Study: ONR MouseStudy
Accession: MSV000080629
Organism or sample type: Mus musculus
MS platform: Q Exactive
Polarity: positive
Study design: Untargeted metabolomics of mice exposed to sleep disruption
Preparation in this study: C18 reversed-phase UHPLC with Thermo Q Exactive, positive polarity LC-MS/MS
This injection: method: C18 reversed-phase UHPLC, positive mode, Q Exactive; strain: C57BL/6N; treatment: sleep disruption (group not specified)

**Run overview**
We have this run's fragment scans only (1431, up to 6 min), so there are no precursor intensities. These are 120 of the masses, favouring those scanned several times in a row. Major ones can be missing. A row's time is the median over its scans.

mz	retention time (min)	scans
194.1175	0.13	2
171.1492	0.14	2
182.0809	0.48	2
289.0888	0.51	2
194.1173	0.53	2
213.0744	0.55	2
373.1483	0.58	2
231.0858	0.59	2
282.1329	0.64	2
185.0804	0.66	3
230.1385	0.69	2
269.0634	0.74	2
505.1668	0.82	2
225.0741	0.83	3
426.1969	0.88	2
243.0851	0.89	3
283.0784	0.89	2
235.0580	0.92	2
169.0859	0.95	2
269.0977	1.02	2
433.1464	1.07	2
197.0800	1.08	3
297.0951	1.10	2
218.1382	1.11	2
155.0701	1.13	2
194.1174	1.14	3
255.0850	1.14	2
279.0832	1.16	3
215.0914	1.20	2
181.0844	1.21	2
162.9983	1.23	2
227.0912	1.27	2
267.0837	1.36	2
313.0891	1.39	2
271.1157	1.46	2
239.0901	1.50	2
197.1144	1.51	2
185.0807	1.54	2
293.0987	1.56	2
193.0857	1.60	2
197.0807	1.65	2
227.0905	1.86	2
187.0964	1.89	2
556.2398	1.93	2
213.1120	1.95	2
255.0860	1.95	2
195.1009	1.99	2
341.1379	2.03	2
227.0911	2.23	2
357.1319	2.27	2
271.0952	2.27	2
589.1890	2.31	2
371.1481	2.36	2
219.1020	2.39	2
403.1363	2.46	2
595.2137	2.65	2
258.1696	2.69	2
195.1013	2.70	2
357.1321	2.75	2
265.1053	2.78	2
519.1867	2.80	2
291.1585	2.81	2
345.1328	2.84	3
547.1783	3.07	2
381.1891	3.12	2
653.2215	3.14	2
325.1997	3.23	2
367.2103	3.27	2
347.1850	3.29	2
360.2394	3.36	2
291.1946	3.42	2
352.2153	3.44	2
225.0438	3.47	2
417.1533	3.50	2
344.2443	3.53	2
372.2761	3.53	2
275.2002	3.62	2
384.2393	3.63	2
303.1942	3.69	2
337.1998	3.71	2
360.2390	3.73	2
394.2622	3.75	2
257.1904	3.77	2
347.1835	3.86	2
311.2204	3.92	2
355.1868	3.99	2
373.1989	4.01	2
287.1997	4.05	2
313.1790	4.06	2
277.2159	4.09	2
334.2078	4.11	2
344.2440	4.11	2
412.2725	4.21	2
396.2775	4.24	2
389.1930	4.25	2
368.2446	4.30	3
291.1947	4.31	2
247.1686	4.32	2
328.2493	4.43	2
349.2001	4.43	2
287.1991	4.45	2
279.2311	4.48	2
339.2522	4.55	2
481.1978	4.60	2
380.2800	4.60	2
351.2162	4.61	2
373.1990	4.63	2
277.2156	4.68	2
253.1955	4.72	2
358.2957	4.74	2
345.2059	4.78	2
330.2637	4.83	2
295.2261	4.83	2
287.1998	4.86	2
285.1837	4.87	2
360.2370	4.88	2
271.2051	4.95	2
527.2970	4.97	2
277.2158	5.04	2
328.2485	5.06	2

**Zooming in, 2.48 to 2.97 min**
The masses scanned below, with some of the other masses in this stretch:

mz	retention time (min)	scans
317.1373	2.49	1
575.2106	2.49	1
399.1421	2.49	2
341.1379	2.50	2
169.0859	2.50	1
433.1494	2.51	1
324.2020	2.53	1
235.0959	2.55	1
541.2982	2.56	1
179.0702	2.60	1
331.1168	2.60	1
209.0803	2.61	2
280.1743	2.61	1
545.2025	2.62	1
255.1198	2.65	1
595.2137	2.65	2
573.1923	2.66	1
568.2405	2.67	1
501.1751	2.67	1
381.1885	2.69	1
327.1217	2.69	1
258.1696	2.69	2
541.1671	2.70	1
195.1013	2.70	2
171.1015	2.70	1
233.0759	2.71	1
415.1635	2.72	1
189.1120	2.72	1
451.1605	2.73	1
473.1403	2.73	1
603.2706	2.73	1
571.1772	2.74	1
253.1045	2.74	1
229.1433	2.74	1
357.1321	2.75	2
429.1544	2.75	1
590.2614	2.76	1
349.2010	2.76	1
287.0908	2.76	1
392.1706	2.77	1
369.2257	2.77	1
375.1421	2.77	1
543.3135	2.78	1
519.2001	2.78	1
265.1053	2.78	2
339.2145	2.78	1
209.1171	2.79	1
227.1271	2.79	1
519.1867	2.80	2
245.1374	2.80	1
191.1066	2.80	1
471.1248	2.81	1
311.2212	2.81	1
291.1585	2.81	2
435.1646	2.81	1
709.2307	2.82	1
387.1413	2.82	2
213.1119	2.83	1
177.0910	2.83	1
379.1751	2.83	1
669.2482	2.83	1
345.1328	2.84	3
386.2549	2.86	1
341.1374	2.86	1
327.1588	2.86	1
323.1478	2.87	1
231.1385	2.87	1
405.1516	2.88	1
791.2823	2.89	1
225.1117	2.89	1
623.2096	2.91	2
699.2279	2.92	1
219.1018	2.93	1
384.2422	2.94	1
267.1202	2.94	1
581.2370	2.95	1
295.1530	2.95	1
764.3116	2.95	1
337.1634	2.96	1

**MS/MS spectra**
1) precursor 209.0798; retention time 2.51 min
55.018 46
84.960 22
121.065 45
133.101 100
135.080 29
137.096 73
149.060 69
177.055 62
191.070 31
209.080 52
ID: Composition C11H13O4+; not identified further.
Peak formulas, by exact mass: 209.080 C11H13O4+ precursor; 191.070 C11H11O3+; 177.055 C10H9O3+; 149.060 C9H9O2+; 137.096 C9H13O+; 135.080 C9H11O+; 121.065 C8H9O+; 55.018 C3H3O+

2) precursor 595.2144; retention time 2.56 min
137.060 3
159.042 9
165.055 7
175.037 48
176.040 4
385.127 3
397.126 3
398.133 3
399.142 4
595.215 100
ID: Ion C30H36NaO11+, likely [M+Na]+ of C30H36O11; structure open. This ion alone may not settle the call.
Peak formulas, by exact mass: 595.215 C30H36NaO11+ precursor; 397.126 C20H22NaO7+; 175.037 C8H8NaO3+; 165.055 C9H9O3+; 159.042 C8H8NaO2+; 137.060 C8H9O2+

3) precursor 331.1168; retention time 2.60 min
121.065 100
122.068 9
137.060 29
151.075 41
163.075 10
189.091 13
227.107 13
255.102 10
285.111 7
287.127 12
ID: Composition C18H19O6+; not identified further.
Peak formulas, by exact mass: 287.127 C17H19O4+; 285.111 C17H17O4+; 255.102 C16H15O3+; 227.107 C15H15O2+; 189.091 C12H13O2+; 163.075 C10H11O2+; 151.075 C9H11O2+; 137.060 C8H9O2+; 121.065 C8H9O+

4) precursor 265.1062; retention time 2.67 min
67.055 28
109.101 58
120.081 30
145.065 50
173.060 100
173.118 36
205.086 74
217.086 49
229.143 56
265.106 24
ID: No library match. Ranked ion formulas (unconfirmed): C14H17O5+, score 0.59. If C14H17O5+: assigned ions: 217.086 C13H13O3+, 205.086 C12H13O3+, 173.060 C11H9O2+, 145.065 C10H9O+, 109.101 C8H13+, 67.055 C5H7+. Neutral losses: C2H4O2 to 205.086.

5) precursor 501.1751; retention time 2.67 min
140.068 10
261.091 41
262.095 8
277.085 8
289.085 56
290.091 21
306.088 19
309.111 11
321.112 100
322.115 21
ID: Composition C26H29O10+; not identified further. This ion alone may not settle the call.
Peak formulas, by exact mass: 321.112 C20H17O4+; 309.111 C19H17O4+; 306.088 C19H14O4+•; 289.085 C19H13O3+; 277.085 C18H13O3+; 261.091 C18H13O2+

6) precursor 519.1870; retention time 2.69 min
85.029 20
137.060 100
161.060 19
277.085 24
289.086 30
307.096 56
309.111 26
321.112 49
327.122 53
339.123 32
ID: Tentatively COc1cc(C2Oc3c(OC)cc(C=CC=O)cc3C2COC2OC(CO)C(O)C(O)C2O)ccc1O or a related isomer (C26H30O11, [M+H]+). Likely class: 2-arylbenzofuran flavonoids.
Possible structures for C26H30O11 [M+H]+ (probability): COc1cc(C2Oc3c(OC)cc(C=CC=O)cc3C2COC2OC(CO)C(O)C(O)C2O)ccc1O 0.20; other 0.80
Peak formulas, by exact mass: 339.123 C20H19O5+; 327.122 C19H19O5+; 321.112 C20H17O4+; 309.111 C19H17O4+; 307.096 C19H15O4+; 277.085 C18H13O3+; 161.060 C10H9O2+; 137.060 C8H9O2+; 85.029 C4H5O2+

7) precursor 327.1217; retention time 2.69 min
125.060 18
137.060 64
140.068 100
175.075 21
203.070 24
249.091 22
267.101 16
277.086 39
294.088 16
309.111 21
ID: Composition C19H19O5+; not identified further. May be an in-source fragment.
Peak formulas, by exact mass: 309.111 C19H17O4+; 294.088 C18H14O4+•; 277.086 C18H13O3+; 267.101 C17H15O3+; 249.091 C17H13O2+; 203.070 C12H11O3+; 175.075 C11H11O2+; 137.060 C8H9O2+; 125.060 C7H9O2+

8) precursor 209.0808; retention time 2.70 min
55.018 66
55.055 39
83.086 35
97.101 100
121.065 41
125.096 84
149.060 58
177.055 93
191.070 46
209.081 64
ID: Composition C11H13O4+; not identified further.
Peak formulas, by exact mass: 209.081 C11H13O4+ precursor; 191.070 C11H11O3+; 177.055 C10H9O3+; 149.060 C9H9O2+; 125.096 C8H13O+; 121.065 C8H9O+; 55.055 C4H7+; 55.018 C3H3O+

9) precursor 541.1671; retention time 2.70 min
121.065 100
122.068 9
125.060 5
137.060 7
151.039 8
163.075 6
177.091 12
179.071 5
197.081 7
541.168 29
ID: Tentatively COc1cc(C2Oc3c(OC)cc(C=CC=O)cc3C2COC2OC(CO)C(O)C(O)C2O)ccc1O or a related isomer (C26H30O11, [M+Na]+). This ion alone may not settle the call.
Peak formulas, by exact mass: 541.168 C26H30NaO11+ precursor; 197.081 C10H13O4+; 179.071 C10H11O3+; 177.091 C11H13O2+; 163.075 C10H11O2+; 151.039 C8H7O3+; 137.060 C8H9O2+; 125.060 C7H9O2+; 121.065 C8H9O+

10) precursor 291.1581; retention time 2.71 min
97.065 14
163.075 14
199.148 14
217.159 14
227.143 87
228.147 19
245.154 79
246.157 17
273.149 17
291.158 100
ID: Ion C17H23O4+, likely [M+H]+ of C17H22O4; structure open.
Peak formulas, by exact mass: 291.158 C17H23O4+ precursor; 273.149 C17H21O3+; 245.154 C16H21O2+; 227.143 C16H19O+; 217.159 C15H21O+; 199.148 C15H19+; 163.075 C10H11O2+; 97.065 C6H9O+

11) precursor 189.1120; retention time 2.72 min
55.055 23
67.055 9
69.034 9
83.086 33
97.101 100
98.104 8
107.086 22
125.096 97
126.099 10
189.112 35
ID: Azelaic acid, C9H16O4, [M+H]+, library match (level 2). SMILES C(=O)(O)CCCCCCCC(=O)O Lipid shorthand: FA 9:1;O2. Belongs to Fatty Acyls.
Peak formulas, by exact mass: 189.112 C9H17O4+ precursor; 125.096 C8H13O+; 107.086 C8H11+; 97.101 C7H13+; 83.086 C6H11+; 69.034 C4H5O+; 67.055 C5H7+; 55.055 C4H7+

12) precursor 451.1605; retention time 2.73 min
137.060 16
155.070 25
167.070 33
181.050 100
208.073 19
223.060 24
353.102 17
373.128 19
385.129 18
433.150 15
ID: Ion C22H27O10+, likely [M+H]+ of C22H26O10; structure open.
Peak formulas, by exact mass: 433.150 C22H25O9+; 385.129 C21H21O7+; 373.128 C20H21O7+; 353.102 C20H17O6+; 223.060 C11H11O5+; 208.073 C11H12O4+•; 181.050 C9H9O4+; 167.070 C9H11O3+; 155.070 C8H11O3+; 137.060 C8H9O2+

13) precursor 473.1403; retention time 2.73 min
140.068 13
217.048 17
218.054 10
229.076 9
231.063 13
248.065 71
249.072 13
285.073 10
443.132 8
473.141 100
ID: Composition C22H26NaO10+; not identified further.
Peak formulas, by exact mass: 473.141 C22H26NaO10+ precursor; 443.132 C21H24NaO9+; 285.073 C14H14NaO5+; 248.065 C11H13NaO5+•; 231.063 C11H12NaO4+; 218.054 C10H11NaO4+•; 217.048 C10H10NaO4+

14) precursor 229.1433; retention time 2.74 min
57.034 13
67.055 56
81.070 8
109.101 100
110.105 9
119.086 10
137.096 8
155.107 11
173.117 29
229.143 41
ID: Ion C12H21O4+, likely [M+H]+ of C12H20O4; structure open.
Peak formulas, by exact mass: 229.143 C12H21O4+ precursor; 173.117 C9H17O3+; 155.107 C9H15O2+; 137.096 C9H13O+; 119.086 C9H11+; 109.101 C8H13+; 81.070 C6H9+; 67.055 C5H7+; 57.034 C3H5O+

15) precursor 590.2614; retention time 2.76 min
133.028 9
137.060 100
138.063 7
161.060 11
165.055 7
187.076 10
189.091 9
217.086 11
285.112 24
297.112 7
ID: Ion C30H40NO11+, likely [M+NH4]+ of C30H36O11; structure open.
Peak formulas, by exact mass: 297.112 C18H17O4+; 285.112 C17H17O4+; 217.086 C13H13O3+; 189.091 C12H13O2+; 187.076 C12H11O2+; 165.055 C9H9O3+; 161.060 C10H9O2+; 137.060 C8H9O2+; 133.028 C8H5O2+

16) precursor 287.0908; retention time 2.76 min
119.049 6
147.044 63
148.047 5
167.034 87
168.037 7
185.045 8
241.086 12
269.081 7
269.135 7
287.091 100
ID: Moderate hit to Sakuranetin, c1cc(C2CC(=O)c3c(O)cc(OC)cc3O2)ccc1O; C16H14O5 as [M+H]+. The formula is firmer than the structure. Belongs to Flavonoids.
Peak formulas, by exact mass: 287.091 C16H15O5+ precursor; 167.034 C8H7O4+; 147.044 C9H7O2+; 119.049 C8H7O+

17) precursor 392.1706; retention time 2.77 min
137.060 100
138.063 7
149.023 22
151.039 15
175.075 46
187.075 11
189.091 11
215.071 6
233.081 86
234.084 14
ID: Ion C20H26NO7+, likely [M+NH4]+ of C20H22O7; structure open.
Possible structures for C20H22O7 [M+NH4]+ (probability): Nortrachelogenin, COc1cc(CC2COC(=O)C2(O)Cc2ccc(O)c(OC)c2)ccc1O 0.28; Hydroxymatairesinol, COc1cc(CC2C(=O)OCC2C(O)c2ccc(O)c(OC)c2)ccc1O 0.10; other 0.62
Peak formulas, by exact mass: 233.081 C13H13O4+; 215.071 C13H11O3+; 189.091 C12H13O2+; 187.075 C12H11O2+; 175.075 C11H11O2+; 151.039 C8H7O3+; 149.023 C8H5O3+; 137.060 C8H9O2+

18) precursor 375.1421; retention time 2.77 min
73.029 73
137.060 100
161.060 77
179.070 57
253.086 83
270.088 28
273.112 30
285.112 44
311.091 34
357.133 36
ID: Composition C20H23O7+; not identified further.
Possible structures for C20H22O7 [M+H]+ (probability): COc1cc(C2Oc3c(OC)cc(C(=O)CCO)cc3C2CO)ccc1O 0.18; COc1cc(C2Oc3cc(C=CCO)cc(OC)c3OC2CO)ccc1O 0.03; other 0.79
Peak formulas, by exact mass: 357.133 C20H21O6+; 311.091 C18H15O5+; 285.112 C17H17O4+; 273.112 C16H17O4+; 270.088 C16H14O4+•; 253.086 C16H13O3+; 179.070 C10H11O3+; 161.060 C10H9O2+; 137.060 C8H9O2+; 73.029 C3H5O2+

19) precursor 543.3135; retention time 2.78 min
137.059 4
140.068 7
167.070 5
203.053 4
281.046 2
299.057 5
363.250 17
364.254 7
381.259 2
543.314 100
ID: Ion C26H48NaO10+, likely [M+Na]+ of C26H48O10; structure open.
Peak formulas, by exact mass: 543.314 C26H48NaO10+ precursor; 363.250 C20H36NaO4+; 203.053 C6H12NaO6+; 167.070 C9H11O3+; 137.059 C8H9O2+

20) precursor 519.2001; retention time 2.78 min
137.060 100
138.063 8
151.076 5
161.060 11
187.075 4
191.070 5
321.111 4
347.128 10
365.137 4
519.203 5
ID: Composition C30H31O8+; not identified further.
Peak formulas, by exact mass: 519.203 C30H31O8+ precursor; 365.137 C22H21O5+; 347.128 C22H19O4+; 321.111 C20H17O4+; 191.070 C11H11O3+; 187.075 C12H11O2+; 161.060 C10H9O2+; 151.076 C9H11O2+; 137.060 C8H9O2+

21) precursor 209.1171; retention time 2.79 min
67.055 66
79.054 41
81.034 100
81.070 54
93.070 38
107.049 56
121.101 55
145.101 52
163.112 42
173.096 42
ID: Composition C12H17O3+; not identified further.
Peak formulas, by exact mass: 173.096 C12H13O+; 163.112 C11H15O+; 145.101 C11H13+; 121.101 C9H13+; 107.049 C7H7O+; 93.070 C7H9+; 81.070 C6H9+; 81.034 C5H5O+; 79.054 C6H7+; 67.055 C5H7+

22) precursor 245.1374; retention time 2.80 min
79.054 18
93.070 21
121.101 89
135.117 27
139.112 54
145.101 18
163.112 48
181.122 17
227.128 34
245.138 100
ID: Ion C12H21O5+, likely [M+H]+ of C12H20O5; structure open.
Possible structures for C12H20O5 [M+H]+ (probability): Pandangolide 1a, CC1CCCCCC(O)C(=O)C(O)CC(=O)O1 0.09; 6-[5-(carboxymethyl)oxolan-2-yl]hexanoic acid, O=C(O)CCCCCC1CCC(CC(=O)O)O1 0.05; O=C(O)CCCCCCCC1OC(=O)CC1O 0.03; other 0.83
Peak formulas, by exact mass: 245.138 C12H21O5+ precursor; 227.128 C12H19O4+; 181.122 C11H17O2+; 163.112 C11H15O+; 145.101 C11H13+; 139.112 C9H15O+; 135.117 C10H15+; 121.101 C9H13+; 93.070 C7H9+; 79.054 C6H7+

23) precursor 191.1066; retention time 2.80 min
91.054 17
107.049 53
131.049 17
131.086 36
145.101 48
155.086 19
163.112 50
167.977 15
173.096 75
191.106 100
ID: Composition C12H15O2+; not identified further.
Peak formulas, by exact mass: 191.106 C12H15O2+ precursor; 173.096 C12H13O+; 163.112 C11H15O+; 155.086 C12H11+; 145.101 C11H13+; 131.086 C10H11+; 131.049 C9H7O+; 107.049 C7H7O+; 91.054 C7H7+

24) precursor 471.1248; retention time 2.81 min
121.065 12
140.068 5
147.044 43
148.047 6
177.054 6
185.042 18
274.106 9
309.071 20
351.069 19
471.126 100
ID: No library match. No confident formula. Neutral losses: C6H10O5 to 309.071.

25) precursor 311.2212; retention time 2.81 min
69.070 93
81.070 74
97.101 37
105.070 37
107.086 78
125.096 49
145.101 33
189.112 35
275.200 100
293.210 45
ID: Composition C18H31O4+; not identified further.
Peak formulas, by exact mass: 293.210 C18H29O3+; 275.200 C18H27O2+; 189.112 C9H17O4+; 145.101 C11H13+; 125.096 C8H13O+; 107.086 C8H11+; 105.070 C8H9+; 97.101 C7H13+; 81.070 C6H9+; 69.070 C5H9+

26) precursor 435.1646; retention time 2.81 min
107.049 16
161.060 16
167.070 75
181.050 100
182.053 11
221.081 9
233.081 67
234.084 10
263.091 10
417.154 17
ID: Ion C22H27O9+, likely [M+H]+ of C22H26O9; structure open. Likely class: Furanoid lignans.
Possible structures for C22H26O9 [M+H]+ (probability): Ciwujiatone, COc1cc(C(=O)C2COC(c3cc(OC)c(O)c(OC)c3)C2CO)cc(OC)c1O 0.45; COc1cc(C2OCC3C2COC3(O)c2cc(OC)c(O)c(OC)c2)cc(OC)c1O (in silico) 0.03; other 0.52
Peak formulas, by exact mass: 417.154 C22H25O8+; 263.091 C14H15O5+; 233.081 C13H13O4+; 221.081 C12H13O4+; 181.050 C9H9O4+; 167.070 C9H11O3+; 161.060 C10H9O2+; 107.049 C7H7O+

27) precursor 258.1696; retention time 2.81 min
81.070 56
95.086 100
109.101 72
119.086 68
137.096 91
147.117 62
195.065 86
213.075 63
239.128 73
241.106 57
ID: Ion C13H24NO4+, likely [M+NH4]+ of C13H20O4; structure open.
Peak formulas, by exact mass: 147.117 C11H15+; 137.096 C9H13O+; 119.086 C9H11+; 109.101 C8H13+; 95.086 C7H11+; 81.070 C6H9+

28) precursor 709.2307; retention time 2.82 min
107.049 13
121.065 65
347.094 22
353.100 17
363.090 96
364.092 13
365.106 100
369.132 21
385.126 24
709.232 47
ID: C31H42O17, seen as [M+Na]+. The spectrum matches Excelside b, CC=C1C(OC2OC(COC3OC(CO)C(O)C(O)C3O)C(O)C(O)C2O)OC=C(C(=O)OC)C1CC(=O)OCCc1ccc(O)cc1 (MSI level 2). A positional isomer or stereoisomer could give the same spectrum. Class: Lipids and lipid-like molecules > Prenol lipids.
Peak formulas, by exact mass: 709.232 C31H42NaO17+ precursor; 385.126 C19H22NaO7+; 365.106 C12H22NaO11+; 363.090 C12H20NaO11+; 353.100 C18H18NaO6+; 347.094 C12H20NaO10+; 121.065 C8H9O+

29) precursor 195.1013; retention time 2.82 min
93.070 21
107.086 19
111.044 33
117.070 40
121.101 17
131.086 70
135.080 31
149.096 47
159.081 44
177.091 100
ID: Composition C11H15O3+; not identified further.
Peak formulas, by exact mass: 177.091 C11H13O2+; 159.081 C11H11O+; 149.096 C10H13O+; 135.080 C9H11O+; 131.086 C10H11+; 121.101 C9H13+; 117.070 C9H9+; 111.044 C6H7O2+; 107.086 C8H11+; 93.070 C7H9+

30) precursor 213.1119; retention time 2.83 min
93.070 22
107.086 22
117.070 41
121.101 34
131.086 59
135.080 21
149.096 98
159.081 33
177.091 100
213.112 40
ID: Composition C11H17O4+; not identified further.
Peak formulas, by exact mass: 213.112 C11H17O4+ precursor; 177.091 C11H13O2+; 159.081 C11H11O+; 149.096 C10H13O+; 135.080 C9H11O+; 131.086 C10H11+; 121.101 C9H13+; 117.070 C9H9+; 107.086 C8H11+; 93.070 C7H9+

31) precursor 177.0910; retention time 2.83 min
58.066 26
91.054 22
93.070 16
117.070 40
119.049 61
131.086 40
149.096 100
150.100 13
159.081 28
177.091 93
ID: Composition C11H13O2+; not identified further.
Peak formulas, by exact mass: 177.091 C11H13O2+ precursor; 159.081 C11H11O+; 149.096 C10H13O+; 131.086 C10H11+; 119.049 C8H7O+; 117.070 C9H9+; 93.070 C7H9+; 91.054 C7H7+

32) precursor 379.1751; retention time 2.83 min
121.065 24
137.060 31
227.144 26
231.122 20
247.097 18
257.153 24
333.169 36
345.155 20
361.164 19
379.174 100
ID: Ion C20H27O7+, likely [M+H]+ of C20H26O7; structure open.
Peak formulas, by exact mass: 379.174 C20H27O7+ precursor; 361.164 C20H25O6+; 333.169 C19H25O5+; 257.153 C17H21O2+; 247.097 C14H15O4+; 231.122 C11H19O5+; 227.144 C16H19O+; 137.060 C8H9O2+; 121.065 C8H9O+

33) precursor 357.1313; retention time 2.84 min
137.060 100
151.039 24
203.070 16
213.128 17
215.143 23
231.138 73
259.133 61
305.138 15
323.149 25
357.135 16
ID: Best ion formula, uncertain: C20H21O6+.
Peak formulas, by exact mass: 357.135 C20H21O6+ precursor; 259.133 C16H19O3+; 213.128 C15H17O+; 203.070 C12H11O3+; 151.039 C8H7O3+; 137.060 C8H9O2+

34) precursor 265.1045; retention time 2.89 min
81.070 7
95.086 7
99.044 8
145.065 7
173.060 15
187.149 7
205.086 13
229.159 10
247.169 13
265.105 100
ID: Best ion formula, uncertain: C12H18NaO5+.
Peak formulas, by exact mass: 265.105 C12H18NaO5+ precursor; 205.086 C12H13O3+; 173.060 C11H9O2+; 145.065 C10H9O+; 99.044 C5H7O2+; 95.086 C7H11+; 81.070 C6H9+

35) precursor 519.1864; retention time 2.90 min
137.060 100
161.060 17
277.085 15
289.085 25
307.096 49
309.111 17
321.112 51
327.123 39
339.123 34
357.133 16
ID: Composition C26H31O11+; not identified further.
Peak formulas, by exact mass: 357.133 C20H21O6+; 339.123 C20H19O5+; 327.123 C19H19O5+; 321.112 C20H17O4+; 309.111 C19H17O4+; 307.096 C19H15O4+; 277.085 C18H13O3+; 161.060 C10H9O2+; 137.060 C8H9O2+

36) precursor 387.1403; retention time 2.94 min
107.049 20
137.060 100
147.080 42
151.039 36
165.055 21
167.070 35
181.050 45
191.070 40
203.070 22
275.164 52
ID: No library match. Ranked ion formulas (unconfirmed): C17H27N2O4S2+, score 0.13; C19H24NaO7+, score 0.11. Fragments with one fitting formula: 107.049 C7H7O+.

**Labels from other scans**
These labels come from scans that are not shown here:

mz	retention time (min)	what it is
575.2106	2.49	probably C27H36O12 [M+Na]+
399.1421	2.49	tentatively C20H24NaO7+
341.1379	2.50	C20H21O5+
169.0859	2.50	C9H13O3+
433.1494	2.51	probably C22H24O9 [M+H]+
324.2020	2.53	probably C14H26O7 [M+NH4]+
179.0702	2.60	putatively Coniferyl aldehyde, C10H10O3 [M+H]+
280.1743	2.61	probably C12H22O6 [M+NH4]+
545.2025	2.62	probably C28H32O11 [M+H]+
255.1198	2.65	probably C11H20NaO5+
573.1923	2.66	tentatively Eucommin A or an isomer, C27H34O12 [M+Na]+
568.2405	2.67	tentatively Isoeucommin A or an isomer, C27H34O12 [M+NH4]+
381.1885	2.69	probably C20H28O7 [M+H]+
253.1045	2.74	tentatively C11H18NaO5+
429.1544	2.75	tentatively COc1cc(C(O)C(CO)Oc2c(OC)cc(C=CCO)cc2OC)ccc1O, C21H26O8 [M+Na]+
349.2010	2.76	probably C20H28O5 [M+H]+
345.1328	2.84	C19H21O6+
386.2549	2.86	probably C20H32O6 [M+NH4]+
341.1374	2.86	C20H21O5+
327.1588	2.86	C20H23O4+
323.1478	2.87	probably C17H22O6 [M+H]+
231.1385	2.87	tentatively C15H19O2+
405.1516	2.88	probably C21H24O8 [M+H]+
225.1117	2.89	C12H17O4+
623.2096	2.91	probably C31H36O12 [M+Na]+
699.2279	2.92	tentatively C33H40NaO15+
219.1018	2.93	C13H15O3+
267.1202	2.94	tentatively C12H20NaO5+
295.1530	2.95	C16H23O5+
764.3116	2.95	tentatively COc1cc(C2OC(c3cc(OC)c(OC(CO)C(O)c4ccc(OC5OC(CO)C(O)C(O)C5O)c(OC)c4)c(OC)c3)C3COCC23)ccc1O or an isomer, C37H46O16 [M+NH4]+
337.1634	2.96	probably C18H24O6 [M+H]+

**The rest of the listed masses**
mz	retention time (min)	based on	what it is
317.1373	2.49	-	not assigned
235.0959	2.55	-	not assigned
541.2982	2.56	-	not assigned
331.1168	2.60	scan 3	C18H19O6+
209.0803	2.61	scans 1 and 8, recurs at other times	C11H13O4+ (perhaps background, or a peak's tail)
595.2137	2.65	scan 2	probably C30H36O11 [M+Na]+
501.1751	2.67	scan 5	probably C26H29O10+
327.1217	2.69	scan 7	C19H19O5+
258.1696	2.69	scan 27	probably C13H20O4 [M+NH4]+
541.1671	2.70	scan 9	tentatively COc1cc(C2Oc3c(OC)cc(C=CC=O)cc3C2COC2OC(CO)C(O)C(O)C2O)ccc1O or an isomer, C26H30O11 [M+Na]+
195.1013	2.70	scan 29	C11H15O3+
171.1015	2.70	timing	probably [M+H-H2O]+ of the molecule that gives 189.1120 (putatively Azelaic acid)
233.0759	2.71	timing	probably [M+2Na-H]+ of the molecule that gives 189.1120 (putatively Azelaic acid)
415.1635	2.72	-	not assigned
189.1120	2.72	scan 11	putatively Azelaic acid, C9H16O4 [M+H]+
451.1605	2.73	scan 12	probably C22H26O10 [M+H]+
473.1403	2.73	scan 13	C22H26NaO10+
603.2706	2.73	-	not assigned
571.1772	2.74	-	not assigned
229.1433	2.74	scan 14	probably C12H20O4 [M+H]+
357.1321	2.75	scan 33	tentatively C20H21O6+
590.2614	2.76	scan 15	probably C30H36O11 [M+NH4]+
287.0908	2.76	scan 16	tentatively Sakuranetin or an isomer, C16H14O5 [M+H]+
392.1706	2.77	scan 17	probably C20H22O7 [M+NH4]+
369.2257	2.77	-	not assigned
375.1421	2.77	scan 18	C20H23O7+
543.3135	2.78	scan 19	probably C26H48O10 [M+Na]+
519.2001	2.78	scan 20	C30H31O8+
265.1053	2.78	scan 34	tentatively C12H18NaO5+
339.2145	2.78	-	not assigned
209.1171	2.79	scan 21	C12H17O3+
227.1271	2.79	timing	probably [M+H-H2O]+ of the molecule that gives 245.1374 (C12H20O5)
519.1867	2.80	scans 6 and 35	tentatively COc1cc(C2Oc3c(OC)cc(C=CC=O)cc3C2COC2OC(CO)C(O)C(O)C2O)ccc1O or an isomer, C26H30O11 [M+H]+
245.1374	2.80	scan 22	probably C12H20O5 [M+H]+
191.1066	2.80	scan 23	C12H15O2+
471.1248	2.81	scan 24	not assigned
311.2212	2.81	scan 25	C18H31O4+
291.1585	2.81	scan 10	probably C17H22O4 [M+H]+
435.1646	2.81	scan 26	probably C22H26O9 [M+H]+
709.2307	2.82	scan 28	putatively Excelside b or an isomer, C31H42O17 [M+Na]+
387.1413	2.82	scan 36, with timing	probably [M+H-H2O]+ of the molecule that gives 405.1516 (C21H24O8)
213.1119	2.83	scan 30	C11H17O4+
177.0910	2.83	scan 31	C11H13O2+
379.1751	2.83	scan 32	probably C20H26O7 [M+H]+
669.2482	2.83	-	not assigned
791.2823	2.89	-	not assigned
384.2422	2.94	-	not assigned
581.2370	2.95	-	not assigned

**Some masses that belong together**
- At 2.72 min, 3 masses probably come from one molecule, putatively Azelaic acid (C9H16O4): 189.1120 [M+H]+, 171.1015 [M+H-H2O]+ and 233.0759 [M+2Na-H]+.
- At 2.80 min, 2 masses probably come from one molecule, C12H20O5: 245.1374 [M+H]+ and 227.1271 [M+H-H2O]+.
- At 2.88 min, 2 masses probably come from one molecule, C21H24O8: 405.1516 [M+H]+ and 387.1413 [M+H-H2O]+.